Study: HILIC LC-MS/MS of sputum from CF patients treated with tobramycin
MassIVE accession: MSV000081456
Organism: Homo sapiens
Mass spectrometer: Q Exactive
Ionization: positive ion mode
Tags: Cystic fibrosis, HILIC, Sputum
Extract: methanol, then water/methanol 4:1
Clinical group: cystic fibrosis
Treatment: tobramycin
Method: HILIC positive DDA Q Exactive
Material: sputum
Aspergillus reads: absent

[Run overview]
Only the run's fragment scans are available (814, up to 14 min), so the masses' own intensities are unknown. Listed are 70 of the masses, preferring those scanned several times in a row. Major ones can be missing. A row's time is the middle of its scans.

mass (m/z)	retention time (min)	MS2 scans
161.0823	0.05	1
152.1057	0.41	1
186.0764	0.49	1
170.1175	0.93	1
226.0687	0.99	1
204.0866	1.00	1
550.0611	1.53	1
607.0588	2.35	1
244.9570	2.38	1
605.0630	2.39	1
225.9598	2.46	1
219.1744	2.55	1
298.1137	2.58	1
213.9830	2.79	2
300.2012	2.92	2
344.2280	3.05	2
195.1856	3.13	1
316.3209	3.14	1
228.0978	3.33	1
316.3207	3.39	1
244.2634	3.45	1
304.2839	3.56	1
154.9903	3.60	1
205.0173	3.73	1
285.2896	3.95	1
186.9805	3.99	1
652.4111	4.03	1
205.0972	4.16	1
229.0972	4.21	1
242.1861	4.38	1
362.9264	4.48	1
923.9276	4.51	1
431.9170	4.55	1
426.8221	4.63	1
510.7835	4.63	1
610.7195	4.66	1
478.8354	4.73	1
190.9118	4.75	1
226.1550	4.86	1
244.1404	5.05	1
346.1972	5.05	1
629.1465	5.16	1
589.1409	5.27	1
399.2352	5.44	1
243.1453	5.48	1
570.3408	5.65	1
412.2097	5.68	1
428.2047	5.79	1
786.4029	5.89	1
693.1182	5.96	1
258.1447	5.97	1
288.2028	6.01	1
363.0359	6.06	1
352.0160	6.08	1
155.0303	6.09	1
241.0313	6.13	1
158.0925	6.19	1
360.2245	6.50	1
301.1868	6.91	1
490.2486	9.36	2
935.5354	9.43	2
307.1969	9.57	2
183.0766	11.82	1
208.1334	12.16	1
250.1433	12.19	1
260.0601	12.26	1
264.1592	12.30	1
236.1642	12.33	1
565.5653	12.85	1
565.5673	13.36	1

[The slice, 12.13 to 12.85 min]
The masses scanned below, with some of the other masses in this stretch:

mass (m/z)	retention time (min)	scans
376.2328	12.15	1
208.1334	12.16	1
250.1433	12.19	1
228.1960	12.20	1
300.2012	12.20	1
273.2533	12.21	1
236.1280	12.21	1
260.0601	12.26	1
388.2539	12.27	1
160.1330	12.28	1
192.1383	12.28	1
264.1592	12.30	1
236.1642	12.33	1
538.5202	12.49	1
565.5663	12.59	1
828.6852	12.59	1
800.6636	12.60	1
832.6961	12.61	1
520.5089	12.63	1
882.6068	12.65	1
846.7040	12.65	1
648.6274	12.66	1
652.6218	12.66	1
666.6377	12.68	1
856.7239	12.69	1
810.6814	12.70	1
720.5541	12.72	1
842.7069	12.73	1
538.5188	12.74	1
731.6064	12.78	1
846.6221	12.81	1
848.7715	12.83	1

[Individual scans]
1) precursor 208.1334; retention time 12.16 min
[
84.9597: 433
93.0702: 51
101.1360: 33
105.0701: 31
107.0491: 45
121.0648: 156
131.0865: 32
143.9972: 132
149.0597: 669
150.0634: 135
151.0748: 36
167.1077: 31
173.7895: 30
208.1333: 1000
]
Ion formula C12H18NO2+; adduct and structure open. (p = 1.00).
Peak assignments:
  93.0702: C7H9+
  105.0701: C8H9+
  107.0491: C7H7O+
  121.0648: C8H9O+ (C4H9NO lost)
  131.0865: C10H11+ (C2H7NO2 lost)
  149.0597: C9H9O2+ (C3H9N lost)
  151.0748: C9H11O2+ (C3H7N lost)
  167.1077: C10H15O2+ (C2H3N lost)
  208.1333: C12H18NO2+ precursor
Candidates for C12H17NO2 [M]+, with the chance of each:
  Phenylalanine betaine, C[N+](C)(C)C(Cc1ccccc1)C(=O)[O-] 0.12
  not listed 0.88

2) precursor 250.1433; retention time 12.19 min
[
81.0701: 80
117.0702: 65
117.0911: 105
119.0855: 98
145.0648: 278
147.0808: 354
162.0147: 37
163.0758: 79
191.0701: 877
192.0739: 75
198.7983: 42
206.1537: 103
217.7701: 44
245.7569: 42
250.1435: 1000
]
Ion formula C14H20NO3+; adduct and structure open. (p = 0.99).
Peak assignments:
  81.0701: C6H9+
  117.0702: C9H9+
  117.0911: C6H13O2+
  119.0855: C9H11+
  145.0648: C10H9O+
  147.0808: C10H11O+
  163.0758: C10H11O2+ (C4H9NO lost)
  191.0701: C11H11O3+ (C3H9N lost)
  206.1537: C13H20NO+ (CO2 lost)
  250.1435: C14H20NO3+ precursor

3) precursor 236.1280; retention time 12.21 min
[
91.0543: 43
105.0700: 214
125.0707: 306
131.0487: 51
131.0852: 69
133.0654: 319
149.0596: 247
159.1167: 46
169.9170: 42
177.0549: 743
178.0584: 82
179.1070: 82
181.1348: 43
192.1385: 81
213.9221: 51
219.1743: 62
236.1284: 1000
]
Ion formula C13H18NO3+; adduct and structure open. (p = 1.00).
Peak assignments:
  91.0543: C7H7+
  105.0700: C8H9+
  131.0487: C9H7O+
  131.0852: C10H11+
  133.0654: C9H9O+
  149.0596: C9H9O2+ (C4H9NO lost)
  159.1167: C12H15+ (CH3NO3 lost)
  177.0549: C10H9O3+ (C3H9N lost)
  179.1070: C11H15O2+ (C2H3NO lost)
  192.1385: C12H18NO+ (CO2 lost)
  236.1284: C13H18NO3+ precursor

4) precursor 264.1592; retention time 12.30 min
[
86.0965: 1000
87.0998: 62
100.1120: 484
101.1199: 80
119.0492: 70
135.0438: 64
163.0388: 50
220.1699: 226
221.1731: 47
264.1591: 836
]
Ion formula probably C15H22NO3+. (p = 0.60).
Peak assignments:
  86.0965: C5H12N+
  100.1120: C6H14N+
  119.0492: C8H7O+
  135.0438: C8H7O2+
  163.0388: C9H7O3+
  220.1699: C14H22NO+ (CO2 lost)
  264.1591: C15H22NO3+ precursor

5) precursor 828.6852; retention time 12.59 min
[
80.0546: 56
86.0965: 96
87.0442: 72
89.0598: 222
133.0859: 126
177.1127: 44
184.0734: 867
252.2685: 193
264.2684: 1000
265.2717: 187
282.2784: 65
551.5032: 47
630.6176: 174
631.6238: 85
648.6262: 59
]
ether phosphatidylcholine; PC O-40:2; C48H94NO7P; [M+H]+.
Peak assignments:
  86.0965: C5H12N+
  87.0442: C4H7O2+
  184.0734: C5H15NO4P+
  252.2685: C17H34N+
  264.2684: C18H34N+
  282.2784: C18H36NO+
  551.5032: C35H67O4+
  630.6176: C42H80NO2+

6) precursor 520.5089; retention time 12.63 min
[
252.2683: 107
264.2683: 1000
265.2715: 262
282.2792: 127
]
ceramide; Cer 18:1;O2/16:0; C34H67NO3; [M+H-H2O]+. Double-bond positions are not determined.
Peak assignments:
  252.2683: C17H34N+
  264.2683: C18H34N+
  282.2792: C18H36NO+

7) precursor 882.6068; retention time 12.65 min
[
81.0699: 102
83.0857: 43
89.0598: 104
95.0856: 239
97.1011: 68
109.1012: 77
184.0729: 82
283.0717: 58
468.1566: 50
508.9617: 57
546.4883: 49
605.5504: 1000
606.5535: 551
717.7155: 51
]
Lipid: PI 36:1 (C45H85O13P, [M+NH4]+).
Peak assignments:
  81.0699: C6H9+
  83.0857: C6H11+
  95.0856: C7H11+
  97.1011: C7H13+
  109.1012: C8H13+
  546.4883: C35H64NO3+
  605.5504: C39H73O4+

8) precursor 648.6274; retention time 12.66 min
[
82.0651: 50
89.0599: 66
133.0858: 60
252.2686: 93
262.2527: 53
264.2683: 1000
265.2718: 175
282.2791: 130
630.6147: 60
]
Lipid: Cer 18:1;O2/24:1 (C42H81NO3, [M+H]+).
Peak assignments:
  82.0651: C5H8N+
  252.2686: C17H34N+
  262.2527: C18H32N+
  264.2683: C18H34N+
  282.2791: C18H36NO+

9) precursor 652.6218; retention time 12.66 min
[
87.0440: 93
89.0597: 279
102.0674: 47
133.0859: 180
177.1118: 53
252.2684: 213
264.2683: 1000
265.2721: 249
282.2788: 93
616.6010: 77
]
Likely formula C41H81NO4 ([M+H]+, ion C41H82NO4+). (p = 0.93).
Peak assignments:
  87.0440: C4H7O2+
  252.2684: C17H34N+
  264.2683: C18H34N+
  282.2788: C18H36NO+
  616.6010: C41H78NO2+ (2 H2O lost)

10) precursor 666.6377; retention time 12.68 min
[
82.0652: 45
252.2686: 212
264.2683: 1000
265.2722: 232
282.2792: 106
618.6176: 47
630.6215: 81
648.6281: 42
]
[M+H]+ of C42H83NO4. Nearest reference: Cer 42:1;O3; the fit is partial. (ceramide).
Peak assignments:
  252.2686: C17H34N+
  264.2683: C18H34N+
  282.2792: C18H36NO+
  618.6176: C41H80NO2+ (CH4O2 lost)
  648.6281: C42H82NO3+ (H2O lost)

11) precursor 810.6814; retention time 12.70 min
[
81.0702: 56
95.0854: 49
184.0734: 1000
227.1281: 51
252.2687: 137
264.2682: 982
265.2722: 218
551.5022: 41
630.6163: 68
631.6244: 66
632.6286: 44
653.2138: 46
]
Level 3: HexCer 18:1;O2/24:1 | C48H91NO8 | [M+H]+.
Peak assignments:
  81.0702: C6H9+
  95.0854: C7H11+
  227.1281: C12H19O4+
  252.2687: C17H34N+
  264.2682: C18H34N+
  551.5022: C35H67O4+
  630.6163: C42H80NO2+

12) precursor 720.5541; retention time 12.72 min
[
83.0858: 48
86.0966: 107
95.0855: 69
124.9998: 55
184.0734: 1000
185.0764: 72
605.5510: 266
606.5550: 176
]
Fragments are those of a phosphatidylcholine. Mass fits PC 31:0, C39H78NO8P, as [M+H]+.
Peak assignments:
  83.0858: C6H11+
  86.0966: C5H12N+
  95.0855: C7H11+
  124.9998: C2H6O4P+
  184.0734: C5H15NO4P+

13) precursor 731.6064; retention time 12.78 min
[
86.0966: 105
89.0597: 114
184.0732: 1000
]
SM 36:1;O2, C41H83N2O6P, [M+H]+; sphingomyelin by its class-specific fragments.
Peak assignments:
  86.0966: C5H12N+
  184.0732: C5H15NO4P+

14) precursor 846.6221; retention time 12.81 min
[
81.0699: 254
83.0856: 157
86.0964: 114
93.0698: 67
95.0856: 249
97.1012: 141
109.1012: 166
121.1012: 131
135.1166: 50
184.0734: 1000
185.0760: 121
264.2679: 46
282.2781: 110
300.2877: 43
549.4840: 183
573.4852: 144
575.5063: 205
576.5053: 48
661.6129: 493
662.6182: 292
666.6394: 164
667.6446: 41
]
PS 40:1, C46H88NO10P, [M+H]+; phosphatidylserine by its class-specific fragments. Sum composition; the individual chains are not resolved.
Peak assignments:
  81.0699: C6H9+
  83.0856: C6H11+
  93.0698: C7H9+
  95.0856: C7H11+
  97.1012: C7H13+
  109.1012: C8H13+
  121.1012: C9H13+
  135.1166: C10H15+
  264.2679: C18H34N+
  282.2781: C18H36NO+
  661.6129: C43H81O4+
  666.6394: C42H84NO4+

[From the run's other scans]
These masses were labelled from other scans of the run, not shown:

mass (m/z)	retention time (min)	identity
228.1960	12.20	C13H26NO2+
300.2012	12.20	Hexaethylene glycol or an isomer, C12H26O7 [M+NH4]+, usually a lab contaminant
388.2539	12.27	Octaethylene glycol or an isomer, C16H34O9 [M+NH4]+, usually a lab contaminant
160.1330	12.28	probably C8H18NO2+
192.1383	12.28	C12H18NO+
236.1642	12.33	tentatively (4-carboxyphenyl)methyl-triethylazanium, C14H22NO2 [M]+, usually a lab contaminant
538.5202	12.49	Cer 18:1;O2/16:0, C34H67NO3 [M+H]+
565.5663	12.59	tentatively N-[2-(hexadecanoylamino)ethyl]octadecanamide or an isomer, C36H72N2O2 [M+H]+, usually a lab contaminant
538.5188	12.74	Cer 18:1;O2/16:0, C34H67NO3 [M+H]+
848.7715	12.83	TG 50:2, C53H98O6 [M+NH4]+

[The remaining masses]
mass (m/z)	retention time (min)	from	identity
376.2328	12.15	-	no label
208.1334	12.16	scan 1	C12H18NO2+
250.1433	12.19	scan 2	C14H20NO3+
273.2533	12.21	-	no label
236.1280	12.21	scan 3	C13H18NO3+
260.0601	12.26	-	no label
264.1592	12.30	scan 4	tentatively C15H22NO3+
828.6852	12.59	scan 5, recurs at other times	PC O-40:2, C48H94NO7P [M+H]+ (perhaps background, or a peak's tail)
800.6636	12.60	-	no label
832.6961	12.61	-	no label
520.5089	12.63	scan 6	Cer 18:1;O2/16:0, C34H67NO3 [M+H-H2O]+
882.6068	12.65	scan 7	PI 36:1, C45H85O13P [M+NH4]+
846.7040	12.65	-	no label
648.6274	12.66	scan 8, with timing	Cer 18:1;O2/24:1, C42H81NO3 [M+H]+, though it may just be [M+H-H2O]+ of the molecule that gives 666.6377 (tentatively Cer 42:1;O3 or an isomer)
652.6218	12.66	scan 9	probably C41H81NO4 [M+H]+
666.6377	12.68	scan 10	tentatively Cer 42:1;O3 or an isomer, C42H83NO4 [M+H]+
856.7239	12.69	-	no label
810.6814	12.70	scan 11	HexCer 18:1;O2/24:1, C48H91NO8 [M+H]+
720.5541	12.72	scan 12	PC 31:0, C39H78NO8P [M+H]+
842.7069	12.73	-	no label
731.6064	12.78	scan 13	SM 36:1;O2, C41H83N2O6P [M+H]+
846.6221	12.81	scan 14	PS 40:1, C46H88NO10P [M+H]+